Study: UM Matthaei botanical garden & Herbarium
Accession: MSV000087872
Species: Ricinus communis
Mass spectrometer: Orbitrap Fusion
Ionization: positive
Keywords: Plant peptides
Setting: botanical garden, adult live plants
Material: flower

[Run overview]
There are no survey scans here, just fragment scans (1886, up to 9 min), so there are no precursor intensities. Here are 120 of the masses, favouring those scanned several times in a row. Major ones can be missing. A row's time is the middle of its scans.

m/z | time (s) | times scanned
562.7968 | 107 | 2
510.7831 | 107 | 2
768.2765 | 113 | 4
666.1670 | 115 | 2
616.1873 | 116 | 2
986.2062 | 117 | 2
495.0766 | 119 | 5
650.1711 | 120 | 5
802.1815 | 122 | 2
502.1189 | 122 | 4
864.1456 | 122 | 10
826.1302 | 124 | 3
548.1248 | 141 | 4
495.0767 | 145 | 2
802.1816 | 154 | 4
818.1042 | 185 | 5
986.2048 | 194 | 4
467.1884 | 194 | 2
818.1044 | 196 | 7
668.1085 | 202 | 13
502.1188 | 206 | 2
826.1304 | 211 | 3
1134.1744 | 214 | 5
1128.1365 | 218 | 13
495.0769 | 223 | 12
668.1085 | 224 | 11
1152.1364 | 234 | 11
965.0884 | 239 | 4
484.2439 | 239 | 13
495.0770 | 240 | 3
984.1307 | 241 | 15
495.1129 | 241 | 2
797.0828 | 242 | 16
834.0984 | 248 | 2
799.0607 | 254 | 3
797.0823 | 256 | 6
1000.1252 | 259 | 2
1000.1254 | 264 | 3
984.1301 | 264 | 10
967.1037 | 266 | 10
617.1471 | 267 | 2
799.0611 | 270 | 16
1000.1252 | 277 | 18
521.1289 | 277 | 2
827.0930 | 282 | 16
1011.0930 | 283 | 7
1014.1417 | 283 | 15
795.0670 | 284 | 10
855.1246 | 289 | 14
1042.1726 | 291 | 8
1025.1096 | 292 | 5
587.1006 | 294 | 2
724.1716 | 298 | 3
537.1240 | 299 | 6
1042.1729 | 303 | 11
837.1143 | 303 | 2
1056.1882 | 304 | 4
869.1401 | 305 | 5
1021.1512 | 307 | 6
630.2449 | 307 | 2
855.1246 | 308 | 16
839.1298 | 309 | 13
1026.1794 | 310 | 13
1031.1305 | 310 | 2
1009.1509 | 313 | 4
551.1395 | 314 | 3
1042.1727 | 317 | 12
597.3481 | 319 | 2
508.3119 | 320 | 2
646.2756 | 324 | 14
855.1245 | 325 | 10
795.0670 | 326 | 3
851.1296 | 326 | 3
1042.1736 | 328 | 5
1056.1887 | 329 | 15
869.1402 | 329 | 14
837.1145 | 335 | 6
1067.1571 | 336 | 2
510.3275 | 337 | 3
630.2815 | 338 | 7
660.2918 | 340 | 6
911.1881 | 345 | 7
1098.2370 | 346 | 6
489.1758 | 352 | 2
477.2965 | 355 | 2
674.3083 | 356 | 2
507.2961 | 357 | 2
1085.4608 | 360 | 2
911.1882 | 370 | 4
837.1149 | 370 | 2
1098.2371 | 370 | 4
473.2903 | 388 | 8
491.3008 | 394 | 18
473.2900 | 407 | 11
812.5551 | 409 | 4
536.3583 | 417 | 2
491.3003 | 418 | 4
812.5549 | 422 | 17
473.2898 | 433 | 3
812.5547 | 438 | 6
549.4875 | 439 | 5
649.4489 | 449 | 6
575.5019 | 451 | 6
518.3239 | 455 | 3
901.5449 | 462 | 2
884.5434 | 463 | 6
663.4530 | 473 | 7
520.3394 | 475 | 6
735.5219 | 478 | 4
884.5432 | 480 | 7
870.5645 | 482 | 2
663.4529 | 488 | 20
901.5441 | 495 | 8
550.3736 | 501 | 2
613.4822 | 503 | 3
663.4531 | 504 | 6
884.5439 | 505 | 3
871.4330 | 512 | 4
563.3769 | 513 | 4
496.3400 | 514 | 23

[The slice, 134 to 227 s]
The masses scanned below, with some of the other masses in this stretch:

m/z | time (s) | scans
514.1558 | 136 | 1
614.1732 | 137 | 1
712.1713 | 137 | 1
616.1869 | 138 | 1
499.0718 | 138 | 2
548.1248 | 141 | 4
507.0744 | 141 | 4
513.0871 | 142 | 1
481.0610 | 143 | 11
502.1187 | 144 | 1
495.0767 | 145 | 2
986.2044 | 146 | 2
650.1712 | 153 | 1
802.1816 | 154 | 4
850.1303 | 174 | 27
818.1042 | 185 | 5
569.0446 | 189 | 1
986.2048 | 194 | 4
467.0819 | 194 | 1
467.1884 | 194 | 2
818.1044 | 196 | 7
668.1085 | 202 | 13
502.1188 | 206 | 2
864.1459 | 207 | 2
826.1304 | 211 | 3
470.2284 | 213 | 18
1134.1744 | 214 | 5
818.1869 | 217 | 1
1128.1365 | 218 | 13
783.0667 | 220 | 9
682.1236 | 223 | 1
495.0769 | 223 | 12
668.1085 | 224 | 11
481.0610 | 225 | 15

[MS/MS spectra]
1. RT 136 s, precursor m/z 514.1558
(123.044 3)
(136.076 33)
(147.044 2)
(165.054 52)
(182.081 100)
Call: The ion is best explained as C22H28NO13+.
Peak formulas, by exact mass:
  165.054 = C9H9O3+
  182.081 = C9H12NO3+

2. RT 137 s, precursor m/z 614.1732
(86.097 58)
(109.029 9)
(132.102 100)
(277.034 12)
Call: Formula candidates: C26H32NO16+ 0.65. If C26H32NO16+: assigned ions: 277.034 C13H9O7+, 109.029 C6H5O2+. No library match.

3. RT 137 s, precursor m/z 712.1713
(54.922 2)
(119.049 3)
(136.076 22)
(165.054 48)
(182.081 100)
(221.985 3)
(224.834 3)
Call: Formula candidates: C30H34NO19+ 0.88. If C30H34NO19+: fragments: 182.081 C9H12NO3+, 165.054 C9H9O3+. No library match.

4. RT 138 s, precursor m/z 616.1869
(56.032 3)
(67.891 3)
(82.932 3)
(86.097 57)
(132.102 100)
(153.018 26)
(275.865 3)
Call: Low-mass fragments fit 132.102 C6H14NO2+, 86.097 C5H12N+. Formula candidates: C26H34NO16+ 0.90. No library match.

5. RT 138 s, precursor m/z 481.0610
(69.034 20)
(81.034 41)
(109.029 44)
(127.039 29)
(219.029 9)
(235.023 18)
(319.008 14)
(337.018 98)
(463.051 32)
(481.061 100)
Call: The ion is C20H17O14+. (p = 0.96). Likely class: Tannins.
Peak formulas, by exact mass:
  69.034 = C4H5O+
  81.034 = C5H5O+
  109.029 = C6H5O2+
  219.029 = C11H7O5+
  235.023 = C11H7O6+
  337.018 = C14H9O10+
  463.051 = C20H15O13+
  481.061 = C20H17O14+ precursor

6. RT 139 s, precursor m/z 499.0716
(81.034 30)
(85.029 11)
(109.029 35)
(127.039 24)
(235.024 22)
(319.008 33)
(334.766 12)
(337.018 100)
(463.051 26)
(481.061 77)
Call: C20H19O15+; most likely C20H18O15 as [M+H]+. No structure assigned. (p = 0.96). Likely class: Tannins.
Candidates for C20H18O15 [M+H]+, with the chance of each:
  O=C1OC2C(COC(=O)c3cc(O)c(O)c4c3C3C1=CC(=O)C(O)(O4)C3(O)O)OC(O)C(O)C2O (in silico): 0.05
  O=C1OCC2OC(O)C(O)C(O)C2OC(=O)c2cc(O)c(O)c3c2C2C1=CC(=O)C(O)(O3)C2(O)O (in silico): 0.04
  O=C1OC2C(O)C(O)OC(COC(=O)c3cc(O)c(O)c4c3C3C1=CC(=O)C(O)(O4)C3(O)O)C2O (in silico): 0.03
  none of these: 0.88
Peak formulas, by exact mass:
  81.034 = C5H5O+
  85.029 = C4H5O2+
  109.029 = C6H5O2+
  235.024 = C11H7O6+
  337.018 = C14H9O10+
  463.051 = C20H15O13+
  481.061 = C20H17O14+

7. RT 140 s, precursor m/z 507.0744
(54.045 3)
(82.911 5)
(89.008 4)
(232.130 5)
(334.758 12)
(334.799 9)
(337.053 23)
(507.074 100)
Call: [M+Na]+ of C20H20O14; a weak lead is O=C(OCC1OC(OC(=O)c2cc(O)c(O)c(O)c2)C(O)C(O)C1O)c1cc(O)c(O)c(O)c1 or something close to it.

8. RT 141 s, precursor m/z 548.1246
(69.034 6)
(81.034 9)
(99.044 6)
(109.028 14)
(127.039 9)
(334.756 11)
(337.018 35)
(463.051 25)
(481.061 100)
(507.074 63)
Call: Low-mass fragments fit 99.044 C5H7O2+, 81.034 C5H5O+, 69.034 C4H5O+. No formula scored well. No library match.

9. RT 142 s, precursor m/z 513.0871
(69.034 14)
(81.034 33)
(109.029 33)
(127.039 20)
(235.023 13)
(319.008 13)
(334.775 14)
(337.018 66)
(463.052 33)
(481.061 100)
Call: The ion is C21H21O15+. (p = 0.95).
Peak formulas, by exact mass:
  69.034 = C4H5O+
  81.034 = C5H5O+
  109.029 = C6H5O2+
  235.023 = C11H7O6+
  337.018 = C14H9O10+
  463.052 = C20H15O13+
  481.061 = C20H17O14+

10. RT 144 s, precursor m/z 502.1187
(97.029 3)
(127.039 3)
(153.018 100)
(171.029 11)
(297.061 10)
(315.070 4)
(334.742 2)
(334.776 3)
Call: Comes out with scan 7, and together they fit one molecule, C20H20O14, as [M+Na]+ there and [M+NH4]+ here. From this scan alone: Putatively [3,4,5-trihydroxy-6-(3,4,5-trihydroxybenzoyl)oxyoxan-2-yl]methyl 3,4,5-trihydroxybenzoate (C20H20O14, [M+NH4]+): O=C(OCC1OC(OC(=O)c2cc(O)c(O)c(O)c2)C(O)C(O)C1O)c1cc(O)c(O)c(O)c1 No standard was run, so an isomer is possible.
Peak formulas, by exact mass:
  97.029 = C5H5O2+
  153.018 = C7H5O4+
  171.029 = C7H7O5+
  297.061 = C13H13O8+
  315.070 = C13H15O9+

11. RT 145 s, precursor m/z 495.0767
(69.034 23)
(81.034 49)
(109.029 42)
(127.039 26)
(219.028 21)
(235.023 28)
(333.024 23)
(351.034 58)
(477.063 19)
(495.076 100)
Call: The ion is C21H19O14+. (p = 0.98).
Peak formulas, by exact mass:
  69.034 = C4H5O+
  81.034 = C5H5O+
  109.029 = C6H5O2+
  219.028 = C11H7O5+
  235.023 = C11H7O6+
  333.024 = C15H9O9+
  351.034 = C15H11O10+
  495.076 = C21H19O14+ precursor

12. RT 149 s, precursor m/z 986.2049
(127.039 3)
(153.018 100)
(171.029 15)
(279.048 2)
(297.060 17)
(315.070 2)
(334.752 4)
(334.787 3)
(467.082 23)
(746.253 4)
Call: Comes out with scan 10, and together they fit one molecule, C20H20O14, as [M+NH4]+ there and [2M+NH4]+ here. So this ion is probably C40H44NO28+.
Peak formulas, by exact mass:
  153.018 = C7H5O4+
  171.029 = C7H7O5+
  297.060 = C13H13O8+
  467.082 = C20H19O13+

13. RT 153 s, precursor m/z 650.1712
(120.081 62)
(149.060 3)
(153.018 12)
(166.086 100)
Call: Formula candidates: C29H32NO16+ 0.90. If C29H32NO16+: fragment formulas: 166.086 C9H12NO2+, 153.018 C7H5O4+. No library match.

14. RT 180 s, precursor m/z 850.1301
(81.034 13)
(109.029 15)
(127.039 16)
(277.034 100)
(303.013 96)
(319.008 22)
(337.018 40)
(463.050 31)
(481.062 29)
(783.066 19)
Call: Tentative composition C35H32NO24+. (p = 0.73).
Peak formulas, by exact mass:
  81.034 = C5H5O+
  109.029 = C6H5O2+
  277.034 = C13H9O7+
  337.018 = C14H9O10+
  463.050 = C20H15O13+
  481.062 = C20H17O14+
  783.066 = C34H23O22+

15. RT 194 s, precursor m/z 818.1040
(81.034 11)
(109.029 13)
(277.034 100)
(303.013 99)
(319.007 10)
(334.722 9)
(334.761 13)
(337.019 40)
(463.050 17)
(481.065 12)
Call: C34H28NO23+; most likely C34H24O23 as [M+NH4]+. No structure assigned. (p = 0.94). Likely class: Tannins.
Peak formulas, by exact mass:
  81.034 = C5H5O+
  109.029 = C6H5O2+
  277.034 = C13H9O7+
  337.019 = C14H9O10+
  463.050 = C20H15O13+

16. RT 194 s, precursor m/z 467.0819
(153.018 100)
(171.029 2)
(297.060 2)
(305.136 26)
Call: C20H19O13+; most likely C20H20O14 as [M+H-H2O]+. No structure assigned. (p = 0.87).
Peak formulas, by exact mass:
  153.018 = C7H5O4+

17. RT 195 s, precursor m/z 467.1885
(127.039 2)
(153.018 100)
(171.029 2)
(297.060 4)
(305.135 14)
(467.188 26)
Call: C21H32NaO10+; most likely C21H32O10 as [M+Na]+. No structure assigned. (p = 0.97).
Peak formulas, by exact mass:
  153.018 = C7H5O4+
  297.060 = C13H13O8+
  305.135 = C15H22NaO5+
  467.188 = C21H32NaO10+ precursor

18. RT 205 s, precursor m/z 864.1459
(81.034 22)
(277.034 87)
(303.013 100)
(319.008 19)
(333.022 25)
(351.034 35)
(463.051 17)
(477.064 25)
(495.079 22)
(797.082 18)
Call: The ion is C36H34NO24+. (p = 0.96). Likely class: Tannins.
Peak formulas, by exact mass:
  81.034 = C5H5O+
  277.034 = C13H9O7+
  351.034 = C15H11O10+
  463.051 = C20H15O13+
  477.064 = C21H17O13+
  797.082 = C35H25O22+

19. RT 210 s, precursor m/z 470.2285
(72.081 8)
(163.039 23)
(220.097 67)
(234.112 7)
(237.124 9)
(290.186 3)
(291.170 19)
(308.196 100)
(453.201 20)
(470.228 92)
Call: The ion is C25H32N3O6+. (p = 1.00).
Peak formulas, by exact mass:
  72.081 = C4H10N+
  163.039 = C9H7O3+
  220.097 = C12H14NO3+
  234.112 = C13H16NO3+
  237.124 = C12H17N2O3+
  291.170 = C16H23N2O3+
  308.196 = C16H26N3O3+
  453.201 = C25H29N2O6+
  470.228 = C25H32N3O6+ precursor

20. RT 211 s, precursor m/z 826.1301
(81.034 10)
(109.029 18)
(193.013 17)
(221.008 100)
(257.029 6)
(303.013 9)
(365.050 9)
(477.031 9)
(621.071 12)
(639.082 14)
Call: C33H32NO24+; most likely C33H28O24 as [M+NH4]+. No structure assigned. (p = 0.97). Likely class: Tannins.
Peak formulas, by exact mass:
  81.034 = C5H5O+
  109.029 = C6H5O2+
  193.013 = C9H5O5+
  257.029 = C10H9O8+
  365.050 = C16H13O10+
  477.031 = C20H13O14+
  621.071 = C26H21O18+
  639.082 = C26H23O19+

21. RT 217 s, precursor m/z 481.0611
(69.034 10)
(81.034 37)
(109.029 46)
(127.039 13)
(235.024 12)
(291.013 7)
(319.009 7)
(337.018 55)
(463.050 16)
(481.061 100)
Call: The ion is C20H17O14+. (p = 0.96). Likely class: Tannins.
Peak formulas, by exact mass:
  69.034 = C4H5O+
  81.034 = C5H5O+
  109.029 = C6H5O2+
  235.024 = C11H7O6+
  291.013 = C13H7O8+
  337.018 = C14H9O10+
  463.050 = C20H15O13+
  481.061 = C20H17O14+ precursor

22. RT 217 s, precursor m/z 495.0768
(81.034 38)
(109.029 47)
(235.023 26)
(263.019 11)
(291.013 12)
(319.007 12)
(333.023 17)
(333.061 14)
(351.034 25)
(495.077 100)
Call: The ion is C21H19O14+. (p = 0.98).
Peak formulas, by exact mass:
  81.034 = C5H5O+
  109.029 = C6H5O2+
  235.023 = C11H7O6+
  263.019 = C12H7O7+
  291.013 = C13H7O8+
  333.023 = C15H9O9+
  333.061 = C16H13O8+
  351.034 = C15H11O10+
  495.077 = C21H19O14+ precursor

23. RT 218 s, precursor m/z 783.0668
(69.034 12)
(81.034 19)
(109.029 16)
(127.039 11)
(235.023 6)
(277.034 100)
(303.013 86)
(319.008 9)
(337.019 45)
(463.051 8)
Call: The ion is C34H23O22+. (p = 0.99).
Peak formulas, by exact mass:
  69.034 = C4H5O+
  81.034 = C5H5O+
  109.029 = C6H5O2+
  235.023 = C11H7O6+
  277.034 = C13H9O7+
  337.019 = C14H9O10+
  463.051 = C20H15O13+

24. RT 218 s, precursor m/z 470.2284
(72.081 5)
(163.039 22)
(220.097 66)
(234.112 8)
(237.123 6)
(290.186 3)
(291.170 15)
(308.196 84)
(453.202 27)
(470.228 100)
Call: The ion is C25H32N3O6+. (p = 1.00).
Peak formulas, by exact mass:
  72.081 = C4H10N+
  163.039 = C9H7O3+
  220.097 = C12H14NO3+
  234.112 = C13H16NO3+
  237.123 = C12H17N2O3+
  291.170 = C16H23N2O3+
  308.196 = C16H26N3O3+
  453.202 = C25H29N2O6+
  470.228 = C25H32N3O6+ precursor

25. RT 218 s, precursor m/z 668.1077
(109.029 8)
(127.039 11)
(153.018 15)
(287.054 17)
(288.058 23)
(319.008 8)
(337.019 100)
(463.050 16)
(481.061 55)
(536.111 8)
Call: C27H26NO19+; most likely C27H22O19 as [M+NH4]+. No structure assigned. (p = 0.93). Likely class: Tannins.
Peak formulas, by exact mass:
  109.029 = C6H5O2+
  153.018 = C7H5O4+
  287.054 = C15H11O6+
  337.019 = C14H9O10+
  463.050 = C20H15O13+
  481.061 = C20H17O14+

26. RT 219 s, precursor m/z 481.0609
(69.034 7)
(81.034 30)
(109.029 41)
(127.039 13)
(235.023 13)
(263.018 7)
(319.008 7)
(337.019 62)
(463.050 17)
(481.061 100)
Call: The ion is C20H17O14+. (p = 0.96). Likely class: Tannins.
Peak formulas, by exact mass:
  69.034 = C4H5O+
  81.034 = C5H5O+
  109.029 = C6H5O2+
  235.023 = C11H7O6+
  263.018 = C12H7O7+
  337.019 = C14H9O10+
  463.050 = C20H15O13+
  481.061 = C20H17O14+ precursor

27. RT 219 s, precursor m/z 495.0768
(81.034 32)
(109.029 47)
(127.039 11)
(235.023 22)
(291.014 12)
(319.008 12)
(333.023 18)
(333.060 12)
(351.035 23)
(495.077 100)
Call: The ion is C21H19O14+. (p = 0.98).
Peak formulas, by exact mass:
  81.034 = C5H5O+
  109.029 = C6H5O2+
  235.023 = C11H7O6+
  291.014 = C13H7O8+
  333.023 = C15H9O9+
  333.060 = C16H13O8+
  351.035 = C15H11O10+
  495.077 = C21H19O14+ precursor

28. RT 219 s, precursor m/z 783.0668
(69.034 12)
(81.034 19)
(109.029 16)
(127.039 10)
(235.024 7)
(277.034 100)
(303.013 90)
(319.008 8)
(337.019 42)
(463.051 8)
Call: The ion is C34H23O22+. (p = 0.99).
Peak formulas, by exact mass:
  69.034 = C4H5O+
  81.034 = C5H5O+
  109.029 = C6H5O2+
  235.024 = C11H7O6+
  277.034 = C13H9O7+
  337.019 = C14H9O10+
  463.051 = C20H15O13+

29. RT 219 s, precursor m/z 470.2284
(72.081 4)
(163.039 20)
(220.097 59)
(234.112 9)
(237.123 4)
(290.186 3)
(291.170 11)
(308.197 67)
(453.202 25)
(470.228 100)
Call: The ion is C25H32N3O6+. (p = 1.00).
Peak formulas, by exact mass:
  72.081 = C4H10N+
  163.039 = C9H7O3+
  220.097 = C12H14NO3+
  234.112 = C13H16NO3+
  237.123 = C12H17N2O3+
  290.186 = C16H24N3O2+
  291.170 = C16H23N2O3+
  308.197 = C16H26N3O3+
  453.202 = C25H29N2O6+
  470.228 = C25H32N3O6+ precursor

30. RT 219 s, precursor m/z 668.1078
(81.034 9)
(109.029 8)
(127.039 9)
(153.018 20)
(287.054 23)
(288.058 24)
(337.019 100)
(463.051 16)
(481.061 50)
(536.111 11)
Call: C27H26NO19+; most likely C27H22O19 as [M+NH4]+. No structure assigned. (p = 0.93).
Peak formulas, by exact mass:
  81.034 = C5H5O+
  109.029 = C6H5O2+
  153.018 = C7H5O4+
  287.054 = C15H11O6+
  337.019 = C14H9O10+
  463.051 = C20H15O13+
  481.061 = C20H17O14+

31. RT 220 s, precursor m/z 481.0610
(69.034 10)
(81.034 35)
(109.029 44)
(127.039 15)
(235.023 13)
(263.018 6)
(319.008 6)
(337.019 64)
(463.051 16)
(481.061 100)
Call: The ion is C20H17O14+. (p = 0.96). Likely class: Tannins.
Peak formulas, by exact mass:
  69.034 = C4H5O+
  81.034 = C5H5O+
  109.029 = C6H5O2+
  235.023 = C11H7O6+
  263.018 = C12H7O7+
  337.019 = C14H9O10+
  463.051 = C20H15O13+
  481.061 = C20H17O14+ precursor

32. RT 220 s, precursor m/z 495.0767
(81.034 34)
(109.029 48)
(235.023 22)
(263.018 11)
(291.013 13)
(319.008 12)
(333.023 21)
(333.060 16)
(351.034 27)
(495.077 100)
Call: The ion is C21H19O14+. (p = 0.98).
Peak formulas, by exact mass:
  81.034 = C5H5O+
  109.029 = C6H5O2+
  235.023 = C11H7O6+
  263.018 = C12H7O7+
  291.013 = C13H7O8+
  333.023 = C15H9O9+
  333.060 = C16H13O8+
  351.034 = C15H11O10+
  495.077 = C21H19O14+ precursor

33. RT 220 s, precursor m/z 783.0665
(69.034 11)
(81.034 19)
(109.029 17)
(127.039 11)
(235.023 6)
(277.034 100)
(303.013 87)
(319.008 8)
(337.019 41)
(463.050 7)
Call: The ion is C34H23O22+. (p = 0.99). Likely class: Tannins.
Peak formulas, by exact mass:
  69.034 = C4H5O+
  81.034 = C5H5O+
  109.029 = C6H5O2+
  235.023 = C11H7O6+
  277.034 = C13H9O7+
  337.019 = C14H9O10+
  463.050 = C20H15O13+

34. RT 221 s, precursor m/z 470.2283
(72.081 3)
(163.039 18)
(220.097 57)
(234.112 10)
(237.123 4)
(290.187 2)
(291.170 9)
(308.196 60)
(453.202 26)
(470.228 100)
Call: The ion is C25H32N3O6+. (p = 1.00).
Peak formulas, by exact mass:
  72.081 = C4H10N+
  163.039 = C9H7O3+
  220.097 = C12H14NO3+
  234.112 = C13H16NO3+
  237.123 = C12H17N2O3+
  291.170 = C16H23N2O3+
  308.196 = C16H26N3O3+
  453.202 = C25H29N2O6+
  470.228 = C25H32N3O6+ precursor

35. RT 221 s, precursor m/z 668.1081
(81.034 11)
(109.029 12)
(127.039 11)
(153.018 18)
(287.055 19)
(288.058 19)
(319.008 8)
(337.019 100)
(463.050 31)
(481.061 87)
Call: C27H26NO19+; most likely C27H22O19 as [M+NH4]+. No structure assigned. (p = 0.94). Likely class: Tannins.
Peak formulas, by exact mass:
  81.034 = C5H5O+
  109.029 = C6H5O2+
  153.018 = C7H5O4+
  287.055 = C15H11O6+
  337.019 = C14H9O10+
  463.050 = C20H15O13+
  481.061 = C20H17O14+

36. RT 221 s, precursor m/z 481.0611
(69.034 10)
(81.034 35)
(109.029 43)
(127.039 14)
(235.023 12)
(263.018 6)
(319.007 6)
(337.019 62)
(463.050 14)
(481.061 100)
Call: The ion is C20H17O14+. (p = 0.96).
Peak formulas, by exact mass:
  69.034 = C4H5O+
  81.034 = C5H5O+
  109.029 = C6H5O2+
  235.023 = C11H7O6+
  263.018 = C12H7O7+
  337.019 = C14H9O10+
  463.050 = C20H15O13+
  481.061 = C20H17O14+ precursor

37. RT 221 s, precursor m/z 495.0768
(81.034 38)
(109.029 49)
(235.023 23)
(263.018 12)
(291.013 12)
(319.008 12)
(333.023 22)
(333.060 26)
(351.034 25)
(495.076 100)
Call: The ion is C21H19O14+. (p = 0.98).
Peak formulas, by exact mass:
  81.034 = C5H5O+
  109.029 = C6H5O2+
  235.023 = C11H7O6+
  263.018 = C12H7O7+
  291.013 = C13H7O8+
  333.023 = C15H9O9+
  333.060 = C16H13O8+
  351.034 = C15H11O10+
  495.076 = C21H19O14+ precursor

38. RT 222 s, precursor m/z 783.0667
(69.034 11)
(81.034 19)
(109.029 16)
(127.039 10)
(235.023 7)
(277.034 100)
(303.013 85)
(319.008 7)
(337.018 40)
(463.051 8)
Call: The ion is C34H23O22+. (p = 0.99). Likely class: Tannins.
Peak formulas, by exact mass:
  69.034 = C4H5O+
  81.034 = C5H5O+
  109.029 = C6H5O2+
  235.023 = C11H7O6+
  277.034 = C13H9O7+
  337.018 = C14H9O10+
  463.051 = C20H15O13+

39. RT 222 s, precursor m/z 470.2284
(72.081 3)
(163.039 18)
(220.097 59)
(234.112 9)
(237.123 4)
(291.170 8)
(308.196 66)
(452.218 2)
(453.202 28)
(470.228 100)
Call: The ion is C25H32N3O6+. (p = 1.00).
Peak formulas, by exact mass:
  72.081 = C4H10N+
  163.039 = C9H7O3+
  220.097 = C12H14NO3+
  234.112 = C13H16NO3+
  237.123 = C12H17N2O3+
  291.170 = C16H23N2O3+
  308.196 = C16H26N3O3+
  453.202 = C25H29N2O6+
  470.228 = C25H32N3O6+ precursor

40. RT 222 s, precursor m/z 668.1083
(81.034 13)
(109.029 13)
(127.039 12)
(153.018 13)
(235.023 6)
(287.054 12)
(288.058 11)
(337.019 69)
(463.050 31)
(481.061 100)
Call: C27H26NO19+; most likely C27H22O19 as [M+NH4]+. No structure assigned. (p = 0.95). Likely class: Tannins.
Peak formulas, by exact mass:
  81.034 = C5H5O+
  109.029 = C6H5O2+
  153.018 = C7H5O4+
  235.023 = C11H7O6+
  287.054 = C15H11O6+
  337.019 = C14H9O10+
  463.050 = C20H15O13+
  481.061 = C20H17O14+

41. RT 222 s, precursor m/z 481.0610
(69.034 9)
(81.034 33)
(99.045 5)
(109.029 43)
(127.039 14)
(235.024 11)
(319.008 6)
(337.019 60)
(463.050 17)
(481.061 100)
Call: The ion is C20H17O14+. (p = 0.96). Likely class: Tannins.
Peak formulas, by exact mass:
  69.034 = C4H5O+
  81.034 = C5H5O+
  99.045 = C5H7O2+
  109.029 = C6H5O2+
  235.024 = C11H7O6+
  337.019 = C14H9O10+
  463.050 = C20H15O13+
  481.061 = C20H17O14+ precursor

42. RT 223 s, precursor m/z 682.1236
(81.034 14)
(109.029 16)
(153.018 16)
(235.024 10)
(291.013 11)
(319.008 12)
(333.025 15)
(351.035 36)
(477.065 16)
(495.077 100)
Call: Tentative composition C28H28NO19+. (p = 0.79).
Peak formulas, by exact mass:
  81.034 = C5H5O+
  109.029 = C6H5O2+
  153.018 = C7H5O4+
  235.024 = C11H7O6+
  291.013 = C13H7O8+
  333.025 = C15H9O9+
  351.035 = C15H11O10+
  477.065 = C21H17O13+
  495.077 = C21H19O14+

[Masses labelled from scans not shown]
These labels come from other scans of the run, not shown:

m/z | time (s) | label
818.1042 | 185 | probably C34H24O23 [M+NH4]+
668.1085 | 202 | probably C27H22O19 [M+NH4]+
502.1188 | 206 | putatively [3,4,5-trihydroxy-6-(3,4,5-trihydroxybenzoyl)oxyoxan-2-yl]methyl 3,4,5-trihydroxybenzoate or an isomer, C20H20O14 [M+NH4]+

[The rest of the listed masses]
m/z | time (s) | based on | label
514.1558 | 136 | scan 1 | C22H28NO13+
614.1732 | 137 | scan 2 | no label
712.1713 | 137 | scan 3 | no label
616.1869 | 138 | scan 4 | no label
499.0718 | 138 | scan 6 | probably C20H18O15 [M+H]+
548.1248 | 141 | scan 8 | no label
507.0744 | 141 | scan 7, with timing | tentatively O=C(OCC1OC(OC(=O)c2cc(O)c(O)c(O)c2)C(O)C(O)C1O)c1cc(O)c(O)c(O)c1 or an isomer, C20H20O14 [M+Na]+, though it may just be [M+Na]+ of the molecule that gives 502.1187 (C20H20O14)
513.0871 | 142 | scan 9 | C21H21O15+
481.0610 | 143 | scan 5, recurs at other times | C20H17O14+ (perhaps background, or a peak's tail)
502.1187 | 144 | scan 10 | putatively [3,4,5-trihydroxy-6-(3,4,5-trihydroxybenzoyl)oxyoxan-2-yl]methyl 3,4,5-trihydroxybenzoate or an isomer, C20H20O14 [M+NH4]+
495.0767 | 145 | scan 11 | C21H19O14+
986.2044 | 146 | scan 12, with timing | probably [2M+NH4]+ of the molecule that gives 502.1187 (C20H20O14)
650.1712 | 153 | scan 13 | no label
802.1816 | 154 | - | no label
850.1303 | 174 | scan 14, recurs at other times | tentatively C35H32NO24+ (perhaps background, or a peak's tail)
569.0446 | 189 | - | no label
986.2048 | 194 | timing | probably [2M+NH4]+ of the molecule that gives 467.0819 (C20H20O14)
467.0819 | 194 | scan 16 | probably C20H20O14 [M+H-H2O]+
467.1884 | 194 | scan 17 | probably C21H32O10 [M+Na]+
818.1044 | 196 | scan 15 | probably C34H24O23 [M+NH4]+
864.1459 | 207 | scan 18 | C36H34NO24+
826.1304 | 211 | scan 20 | probably C33H28O24 [M+NH4]+
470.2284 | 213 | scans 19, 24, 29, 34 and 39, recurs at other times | C25H32N3O6+ (perhaps background, or a peak's tail)
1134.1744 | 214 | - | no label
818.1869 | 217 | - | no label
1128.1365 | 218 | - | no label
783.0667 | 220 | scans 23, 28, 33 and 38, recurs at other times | C34H23O22+ (perhaps background, or a peak's tail)
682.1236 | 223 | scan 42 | tentatively C28H28NO19+
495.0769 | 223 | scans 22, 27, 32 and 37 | C21H19O14+
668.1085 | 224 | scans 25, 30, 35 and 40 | probably C27H22O19 [M+NH4]+
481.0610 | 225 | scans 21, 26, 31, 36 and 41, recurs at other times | C20H17O14+ (perhaps background, or a peak's tail)

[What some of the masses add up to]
- At 144 s, 2 masses probably come from one molecule, putatively [3,4,5-trihydroxy-6-(3,4,5-trihydroxybenzoyl)oxyoxan-2-yl]methyl 3,4,5-trihydroxybenzoate or an isomer (C20H20O14): 502.1187 [M+NH4]+ and 986.2044 [2M+NH4]+.
- At 194 s, 2 masses probably come from one molecule, C20H20O14: 467.0819 [M+H-H2O]+ and 986.2048 [2M+NH4]+.